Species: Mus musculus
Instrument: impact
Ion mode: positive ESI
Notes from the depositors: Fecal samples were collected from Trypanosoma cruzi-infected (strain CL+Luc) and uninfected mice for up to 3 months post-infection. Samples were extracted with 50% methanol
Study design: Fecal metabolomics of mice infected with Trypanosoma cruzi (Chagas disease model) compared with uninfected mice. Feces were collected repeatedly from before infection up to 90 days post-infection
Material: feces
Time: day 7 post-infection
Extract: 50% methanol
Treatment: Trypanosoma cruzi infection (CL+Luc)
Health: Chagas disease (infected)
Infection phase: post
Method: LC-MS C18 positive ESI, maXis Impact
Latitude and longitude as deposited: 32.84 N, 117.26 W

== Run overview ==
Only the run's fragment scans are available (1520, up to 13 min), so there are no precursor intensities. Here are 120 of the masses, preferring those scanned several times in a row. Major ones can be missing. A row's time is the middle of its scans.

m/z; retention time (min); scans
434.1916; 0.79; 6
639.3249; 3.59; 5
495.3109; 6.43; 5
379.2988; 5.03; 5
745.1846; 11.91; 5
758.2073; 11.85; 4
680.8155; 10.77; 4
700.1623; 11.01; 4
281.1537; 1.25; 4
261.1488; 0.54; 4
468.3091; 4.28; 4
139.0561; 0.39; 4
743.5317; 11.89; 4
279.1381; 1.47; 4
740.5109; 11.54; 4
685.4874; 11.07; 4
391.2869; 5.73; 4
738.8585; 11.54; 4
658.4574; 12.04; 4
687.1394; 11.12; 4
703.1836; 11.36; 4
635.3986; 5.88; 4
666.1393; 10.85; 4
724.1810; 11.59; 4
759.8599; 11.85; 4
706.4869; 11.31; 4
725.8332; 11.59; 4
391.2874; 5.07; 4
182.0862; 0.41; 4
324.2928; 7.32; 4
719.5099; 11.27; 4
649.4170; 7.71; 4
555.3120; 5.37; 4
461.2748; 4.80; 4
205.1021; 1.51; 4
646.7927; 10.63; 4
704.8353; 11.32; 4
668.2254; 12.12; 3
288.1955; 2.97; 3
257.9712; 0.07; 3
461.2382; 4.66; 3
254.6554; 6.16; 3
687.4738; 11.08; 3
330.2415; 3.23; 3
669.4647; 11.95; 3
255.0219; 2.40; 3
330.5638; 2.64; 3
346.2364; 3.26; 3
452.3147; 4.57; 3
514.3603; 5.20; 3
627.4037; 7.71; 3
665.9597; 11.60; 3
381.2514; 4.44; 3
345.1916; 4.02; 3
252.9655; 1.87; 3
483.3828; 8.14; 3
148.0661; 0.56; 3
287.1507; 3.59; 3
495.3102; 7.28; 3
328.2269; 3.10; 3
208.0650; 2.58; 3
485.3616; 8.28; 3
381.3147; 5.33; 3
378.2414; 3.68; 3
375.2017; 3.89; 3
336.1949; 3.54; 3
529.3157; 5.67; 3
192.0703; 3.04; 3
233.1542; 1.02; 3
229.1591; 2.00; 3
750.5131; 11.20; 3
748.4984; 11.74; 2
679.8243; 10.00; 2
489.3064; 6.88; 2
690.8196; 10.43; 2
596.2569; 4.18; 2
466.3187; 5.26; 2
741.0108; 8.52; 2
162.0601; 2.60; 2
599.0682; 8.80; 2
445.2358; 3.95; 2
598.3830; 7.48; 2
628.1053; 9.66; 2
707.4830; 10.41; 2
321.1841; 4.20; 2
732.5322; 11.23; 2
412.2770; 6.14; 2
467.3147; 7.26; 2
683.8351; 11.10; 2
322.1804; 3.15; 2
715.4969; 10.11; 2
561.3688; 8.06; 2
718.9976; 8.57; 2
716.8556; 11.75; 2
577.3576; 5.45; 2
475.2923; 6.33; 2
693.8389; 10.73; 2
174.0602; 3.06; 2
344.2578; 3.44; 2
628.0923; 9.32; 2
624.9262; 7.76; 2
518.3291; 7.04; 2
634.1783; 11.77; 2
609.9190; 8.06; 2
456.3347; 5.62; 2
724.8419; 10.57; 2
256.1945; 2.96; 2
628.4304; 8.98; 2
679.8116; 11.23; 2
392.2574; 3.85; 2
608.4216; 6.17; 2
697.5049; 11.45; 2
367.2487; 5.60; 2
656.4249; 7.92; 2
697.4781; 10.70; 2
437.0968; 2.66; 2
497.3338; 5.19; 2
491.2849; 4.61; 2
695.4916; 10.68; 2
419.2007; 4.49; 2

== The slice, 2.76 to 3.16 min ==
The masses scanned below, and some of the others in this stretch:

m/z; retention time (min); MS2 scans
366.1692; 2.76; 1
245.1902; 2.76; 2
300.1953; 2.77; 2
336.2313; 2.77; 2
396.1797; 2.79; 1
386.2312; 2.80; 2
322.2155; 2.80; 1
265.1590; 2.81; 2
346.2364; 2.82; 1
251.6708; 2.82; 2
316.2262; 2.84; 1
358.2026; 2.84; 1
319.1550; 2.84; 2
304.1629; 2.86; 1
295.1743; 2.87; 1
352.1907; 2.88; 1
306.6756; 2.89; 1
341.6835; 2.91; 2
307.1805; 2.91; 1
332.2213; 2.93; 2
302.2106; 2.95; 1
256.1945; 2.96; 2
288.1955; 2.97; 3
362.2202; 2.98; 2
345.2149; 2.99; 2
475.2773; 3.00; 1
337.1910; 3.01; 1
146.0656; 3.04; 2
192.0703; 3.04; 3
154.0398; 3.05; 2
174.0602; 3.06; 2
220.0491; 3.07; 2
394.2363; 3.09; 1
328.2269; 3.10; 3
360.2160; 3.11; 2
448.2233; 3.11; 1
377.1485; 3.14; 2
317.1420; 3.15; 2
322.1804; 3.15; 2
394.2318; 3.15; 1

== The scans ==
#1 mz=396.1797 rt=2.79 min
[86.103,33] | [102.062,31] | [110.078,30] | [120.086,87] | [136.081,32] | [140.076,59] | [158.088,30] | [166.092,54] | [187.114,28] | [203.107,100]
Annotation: C18H26N3O7+; most likely C18H25N3O7 as [M+H]+. No structure assigned.

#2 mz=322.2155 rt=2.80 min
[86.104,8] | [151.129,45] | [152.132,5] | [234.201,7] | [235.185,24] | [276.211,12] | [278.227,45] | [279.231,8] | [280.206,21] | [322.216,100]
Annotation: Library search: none. Formula: undetermined. Mass differences fit C2H2O to 280.206, CO2 to 278.227, CH2O2 to 276.211.

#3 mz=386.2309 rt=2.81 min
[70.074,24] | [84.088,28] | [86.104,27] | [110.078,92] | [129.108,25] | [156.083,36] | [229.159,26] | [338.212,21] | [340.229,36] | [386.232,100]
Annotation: Ion formula probably C18H32N3O6+. A better scan would help confirm this.

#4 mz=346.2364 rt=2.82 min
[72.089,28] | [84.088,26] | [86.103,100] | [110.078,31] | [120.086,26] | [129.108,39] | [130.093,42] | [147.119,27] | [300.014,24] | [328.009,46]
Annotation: Ion formula probably C16H32N3O5+. A better scan would help confirm this. Some main peaks are unassigned, so the spectrum may be mixed.

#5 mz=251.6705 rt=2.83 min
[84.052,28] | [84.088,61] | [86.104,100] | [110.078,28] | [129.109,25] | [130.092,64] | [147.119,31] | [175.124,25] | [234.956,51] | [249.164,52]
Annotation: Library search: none. Formula: undetermined.

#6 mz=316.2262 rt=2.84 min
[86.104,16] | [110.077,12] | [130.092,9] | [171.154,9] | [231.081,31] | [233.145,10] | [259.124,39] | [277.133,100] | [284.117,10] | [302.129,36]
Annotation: Ion formula probably C15H30N3O4+. A better scan would help confirm this. Some main peaks are unassigned, so the spectrum may be mixed.

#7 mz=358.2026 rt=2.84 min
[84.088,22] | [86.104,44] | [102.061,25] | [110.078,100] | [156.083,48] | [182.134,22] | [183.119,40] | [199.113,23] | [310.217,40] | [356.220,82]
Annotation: Ion formula probably C16H28N3O6+. A better scan would help confirm this. Some main peaks are unassigned, so the spectrum may be mixed.

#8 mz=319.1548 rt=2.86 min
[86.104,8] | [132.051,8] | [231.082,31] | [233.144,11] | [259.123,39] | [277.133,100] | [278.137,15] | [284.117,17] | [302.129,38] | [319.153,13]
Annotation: Ion formula probably C14H19N6O3+. A better scan would help confirm this.
Peaks: 319.153 precursor; 302.129 C14H16N5O3+ loss of NH3; 284.117 C14H14N5O2+ loss of H2O + NH3; 277.133 C13H17N4O3+ loss of CH2N2; 259.123 C13H15N4O2+ loss of CH4N2O

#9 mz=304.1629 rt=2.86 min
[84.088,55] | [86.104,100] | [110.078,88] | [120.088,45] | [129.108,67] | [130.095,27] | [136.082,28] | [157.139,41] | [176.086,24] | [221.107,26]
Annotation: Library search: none. Formula: undetermined.

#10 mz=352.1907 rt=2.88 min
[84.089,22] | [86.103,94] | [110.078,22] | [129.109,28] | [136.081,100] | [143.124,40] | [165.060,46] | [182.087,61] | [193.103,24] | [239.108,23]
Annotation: Composition C17H26N3O5+; not identified further. A better scan would help confirm this. Some main peaks are unassigned, so the spectrum may be mixed.

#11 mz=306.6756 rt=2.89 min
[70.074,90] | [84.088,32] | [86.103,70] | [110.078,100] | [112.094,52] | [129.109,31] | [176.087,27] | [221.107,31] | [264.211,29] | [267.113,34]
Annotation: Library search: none. Formula: undetermined.

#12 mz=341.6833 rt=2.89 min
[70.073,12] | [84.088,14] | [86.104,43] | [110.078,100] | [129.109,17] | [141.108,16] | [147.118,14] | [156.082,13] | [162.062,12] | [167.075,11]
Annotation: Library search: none. Formula: undetermined.

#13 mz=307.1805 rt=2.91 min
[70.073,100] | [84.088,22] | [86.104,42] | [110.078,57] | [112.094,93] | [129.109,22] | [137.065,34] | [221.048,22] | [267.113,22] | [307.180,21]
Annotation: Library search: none. Formula: undetermined.

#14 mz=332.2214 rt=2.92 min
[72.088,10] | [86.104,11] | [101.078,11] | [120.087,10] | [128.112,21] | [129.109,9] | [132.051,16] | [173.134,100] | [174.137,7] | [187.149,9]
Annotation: C15H30N3O5+; most likely C15H29N3O5 as [M+H]+. No structure assigned.
Peaks: 187.149 C14H19+; 173.134 C13H17+
Candidates for C15H29N3O5 [M+H]+, with the chance of each: Thr-Val-Leu, CC(C)CC(NC(=O)C(NC(=O)C(N)C(C)O)C(C)C)C(=O)O, p=0.12; Thr-Val-Ile, CCC(C)C(NC(=O)C(NC(=O)C(N)C(C)O)C(C)C)C(=O)O, p=0.04; Ser-Ile-Ile, CCC(C)C(NC(=O)C(NC(=O)C(N)CO)C(C)CC)C(=O)O, p=0.03; none of these, p=0.81

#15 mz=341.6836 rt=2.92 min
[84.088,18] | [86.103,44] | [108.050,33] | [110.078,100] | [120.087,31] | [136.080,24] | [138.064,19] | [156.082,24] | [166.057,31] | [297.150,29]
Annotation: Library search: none. Formula: undetermined.

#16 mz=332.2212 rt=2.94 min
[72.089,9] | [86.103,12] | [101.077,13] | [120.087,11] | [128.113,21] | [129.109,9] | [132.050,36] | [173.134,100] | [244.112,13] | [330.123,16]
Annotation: Ion formula probably C15H30N3O5+. A better scan would help confirm this.

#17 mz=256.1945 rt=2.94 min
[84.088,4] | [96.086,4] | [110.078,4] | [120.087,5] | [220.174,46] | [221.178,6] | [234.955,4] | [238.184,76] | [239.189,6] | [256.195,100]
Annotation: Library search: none. Formula: undetermined. Mass differences fit H2O to 238.184, 2 H2O to 220.174.

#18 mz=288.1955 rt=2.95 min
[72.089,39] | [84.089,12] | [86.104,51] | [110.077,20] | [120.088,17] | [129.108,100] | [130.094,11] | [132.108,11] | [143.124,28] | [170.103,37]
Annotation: C13H26N3O4+; most likely C13H25N3O4 as [M+H]+. No structure assigned. Some main peaks are unassigned, so the spectrum may be mixed.

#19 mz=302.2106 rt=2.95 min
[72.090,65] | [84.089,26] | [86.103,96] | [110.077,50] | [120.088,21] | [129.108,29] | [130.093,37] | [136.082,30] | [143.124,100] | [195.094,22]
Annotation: Ion formula probably C14H28N3O4+. Some main peaks are unassigned, so the spectrum may be mixed.

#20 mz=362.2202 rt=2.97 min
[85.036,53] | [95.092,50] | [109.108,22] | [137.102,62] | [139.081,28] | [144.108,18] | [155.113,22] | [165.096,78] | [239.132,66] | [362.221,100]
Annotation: Ion formula probably C17H32NO7+. Some main peaks are unassigned, so the spectrum may be mixed.

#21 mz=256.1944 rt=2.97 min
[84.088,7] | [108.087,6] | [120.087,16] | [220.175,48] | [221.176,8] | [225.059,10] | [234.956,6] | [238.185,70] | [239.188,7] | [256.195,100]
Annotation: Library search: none. Formula: undetermined. Mass differences fit H2O to 238.185, 2 H2O to 220.175.

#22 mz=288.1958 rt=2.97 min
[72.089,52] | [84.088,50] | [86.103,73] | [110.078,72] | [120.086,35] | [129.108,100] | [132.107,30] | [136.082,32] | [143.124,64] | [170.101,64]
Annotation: C13H26N3O4+; most likely C13H25N3O4 as [M+H]+. No structure assigned. Some main peaks are unassigned, so the spectrum may be mixed.

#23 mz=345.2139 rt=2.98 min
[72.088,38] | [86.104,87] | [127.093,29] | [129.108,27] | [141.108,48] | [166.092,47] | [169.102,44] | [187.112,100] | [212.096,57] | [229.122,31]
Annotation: C15H29N4O5+; most likely C15H28N4O5 as [M+H]+. No structure assigned. Some main peaks are unassigned, so the spectrum may be mixed.

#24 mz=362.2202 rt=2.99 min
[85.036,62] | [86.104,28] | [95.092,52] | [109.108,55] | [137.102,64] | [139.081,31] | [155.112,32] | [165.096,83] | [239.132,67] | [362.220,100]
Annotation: Ion formula probably C17H32NO7+. Some main peaks are unassigned, so the spectrum may be mixed.

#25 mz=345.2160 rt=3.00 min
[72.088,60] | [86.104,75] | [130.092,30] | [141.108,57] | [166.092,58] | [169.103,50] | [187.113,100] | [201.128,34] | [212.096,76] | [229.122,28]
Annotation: C15H29N4O5+; most likely C15H28N4O5 as [M+H]+. No structure assigned. Some main peaks are unassigned, so the spectrum may be mixed.

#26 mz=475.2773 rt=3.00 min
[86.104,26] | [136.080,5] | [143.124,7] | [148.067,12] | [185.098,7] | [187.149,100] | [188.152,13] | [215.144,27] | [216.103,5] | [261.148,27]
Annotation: C21H39N4O8+; most likely C21H38N4O8 as [M+H]+. No structure assigned. A better scan would help confirm this.
Peaks: 216.103 C13H14NO2+; 215.144 C15H19O+; 187.149 C14H19+; 185.098 C13H13O+

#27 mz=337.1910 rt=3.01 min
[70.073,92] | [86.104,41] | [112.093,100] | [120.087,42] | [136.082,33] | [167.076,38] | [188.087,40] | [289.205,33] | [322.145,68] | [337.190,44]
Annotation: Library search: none. Formula: undetermined.

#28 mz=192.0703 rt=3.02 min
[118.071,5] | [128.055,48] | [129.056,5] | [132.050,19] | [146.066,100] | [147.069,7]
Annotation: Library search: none. Formula: undetermined. Mass differences fit CH2O2 to 146.066, C2H4O2 to 132.050.

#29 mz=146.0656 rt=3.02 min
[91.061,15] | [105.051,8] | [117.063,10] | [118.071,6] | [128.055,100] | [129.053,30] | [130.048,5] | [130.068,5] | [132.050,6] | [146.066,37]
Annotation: Ion formula probably C6H12NOS+. A better scan would help confirm this.

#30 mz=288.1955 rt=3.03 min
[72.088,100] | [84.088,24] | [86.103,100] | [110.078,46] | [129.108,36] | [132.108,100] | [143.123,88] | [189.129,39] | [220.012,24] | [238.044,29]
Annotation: Ion formula probably C13H26N3O4+. A better scan would help confirm this. Some main peaks are unassigned, so the spectrum may be mixed.

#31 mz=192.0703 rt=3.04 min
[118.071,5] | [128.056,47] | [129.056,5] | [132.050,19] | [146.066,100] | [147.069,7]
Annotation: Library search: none. Formula: undetermined. Mass differences fit CH2O2 to 146.066, C2H4O2 to 132.050.

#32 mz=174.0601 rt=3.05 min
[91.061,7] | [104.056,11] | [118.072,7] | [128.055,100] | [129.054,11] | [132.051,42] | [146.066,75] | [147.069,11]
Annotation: Ion formula probably C7H12NO2S+. Another ion of the same compound would help confirm this.

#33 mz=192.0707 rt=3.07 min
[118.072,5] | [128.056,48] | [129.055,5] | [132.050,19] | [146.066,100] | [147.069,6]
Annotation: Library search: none. Formula: undetermined. Mass differences fit CH2O2 to 146.066, C2H4O2 to 132.050, CH2O2 + H2O to 128.056.

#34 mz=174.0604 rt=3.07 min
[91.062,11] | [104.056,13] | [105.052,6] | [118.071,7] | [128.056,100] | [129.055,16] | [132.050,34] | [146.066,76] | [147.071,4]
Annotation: Ion formula probably C7H12NO2S+. Another ion of the same compound would help confirm this.

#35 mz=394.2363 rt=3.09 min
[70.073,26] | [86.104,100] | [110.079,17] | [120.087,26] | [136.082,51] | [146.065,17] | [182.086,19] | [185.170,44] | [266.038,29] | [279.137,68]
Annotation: Ion formula probably C20H32N3O5+. A better scan would help confirm this. Some main peaks are unassigned, so the spectrum may be mixed.

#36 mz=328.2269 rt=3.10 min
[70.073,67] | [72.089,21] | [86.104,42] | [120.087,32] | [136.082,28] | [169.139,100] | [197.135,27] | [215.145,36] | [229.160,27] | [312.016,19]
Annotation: Ion formula probably C16H30N3O4+. A better scan would help confirm this. Some main peaks are unassigned, so the spectrum may be mixed.

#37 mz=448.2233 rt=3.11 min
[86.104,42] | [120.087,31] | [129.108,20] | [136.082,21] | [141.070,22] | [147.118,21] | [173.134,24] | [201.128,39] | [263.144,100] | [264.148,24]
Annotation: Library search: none. Formula: undetermined. Low-mass fragments fit 173.134 C13H17+, 147.118 C11H15+.

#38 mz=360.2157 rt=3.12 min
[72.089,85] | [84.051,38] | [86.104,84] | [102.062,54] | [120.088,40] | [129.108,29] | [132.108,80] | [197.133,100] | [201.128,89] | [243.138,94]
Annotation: C16H30N3O6+; most likely C16H29N3O6 as [M+H]+. No structure assigned.

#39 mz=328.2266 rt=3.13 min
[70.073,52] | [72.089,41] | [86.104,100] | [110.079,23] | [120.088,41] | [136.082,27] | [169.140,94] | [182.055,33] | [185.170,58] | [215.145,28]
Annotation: Ion formula probably C16H30N3O4+. A better scan would help confirm this. Some main peaks are unassigned, so the spectrum may be mixed.

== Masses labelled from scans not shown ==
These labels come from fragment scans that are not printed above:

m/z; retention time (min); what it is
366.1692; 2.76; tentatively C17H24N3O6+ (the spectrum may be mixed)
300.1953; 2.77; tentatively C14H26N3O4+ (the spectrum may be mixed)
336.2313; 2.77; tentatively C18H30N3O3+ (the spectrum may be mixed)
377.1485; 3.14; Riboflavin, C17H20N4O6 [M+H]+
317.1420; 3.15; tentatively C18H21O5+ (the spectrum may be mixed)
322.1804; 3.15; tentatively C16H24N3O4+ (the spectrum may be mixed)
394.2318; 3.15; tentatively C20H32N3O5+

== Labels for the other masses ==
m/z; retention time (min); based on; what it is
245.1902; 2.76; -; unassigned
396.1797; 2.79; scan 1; probably C18H25N3O7 [M+H]+
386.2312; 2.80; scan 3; tentatively C18H32N3O6+
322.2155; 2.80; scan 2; unassigned
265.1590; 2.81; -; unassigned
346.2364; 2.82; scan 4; tentatively C16H32N3O5+ (the spectrum may be mixed)
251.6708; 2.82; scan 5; unassigned
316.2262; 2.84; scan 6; tentatively C15H30N3O4+ (the spectrum may be mixed)
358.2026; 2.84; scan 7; tentatively C16H28N3O6+ (the spectrum may be mixed)
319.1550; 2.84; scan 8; tentatively C14H19N6O3+
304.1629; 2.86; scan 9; unassigned
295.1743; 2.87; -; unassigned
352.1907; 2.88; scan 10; probably C17H26N3O5+ (the spectrum may be mixed)
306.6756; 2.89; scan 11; unassigned
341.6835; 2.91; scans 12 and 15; unassigned
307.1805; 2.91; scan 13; unassigned
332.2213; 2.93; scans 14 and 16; probably C15H29N3O5 [M+H]+
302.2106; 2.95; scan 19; tentatively C14H28N3O4+ (the spectrum may be mixed)
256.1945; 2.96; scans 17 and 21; unassigned
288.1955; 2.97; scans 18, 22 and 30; probably C13H25N3O4 [M+H]+ (the spectrum may be mixed)
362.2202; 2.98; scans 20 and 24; tentatively C17H32NO7+ (the spectrum may be mixed)
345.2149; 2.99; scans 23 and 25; probably C15H28N4O5 [M+H]+ (the spectrum may be mixed)
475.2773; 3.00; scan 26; probably C21H38N4O8 [M+H]+
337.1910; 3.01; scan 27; unassigned
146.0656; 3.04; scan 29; tentatively C6H12NOS+
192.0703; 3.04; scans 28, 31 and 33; unassigned
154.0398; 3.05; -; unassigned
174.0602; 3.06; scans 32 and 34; tentatively C7H12NO2S+
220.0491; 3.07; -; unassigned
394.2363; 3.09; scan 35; tentatively C20H32N3O5+ (the spectrum may be mixed)
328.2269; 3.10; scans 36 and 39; tentatively C16H30N3O4+ (the spectrum may be mixed)
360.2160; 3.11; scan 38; probably C16H29N3O6 [M+H]+
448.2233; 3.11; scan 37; unassigned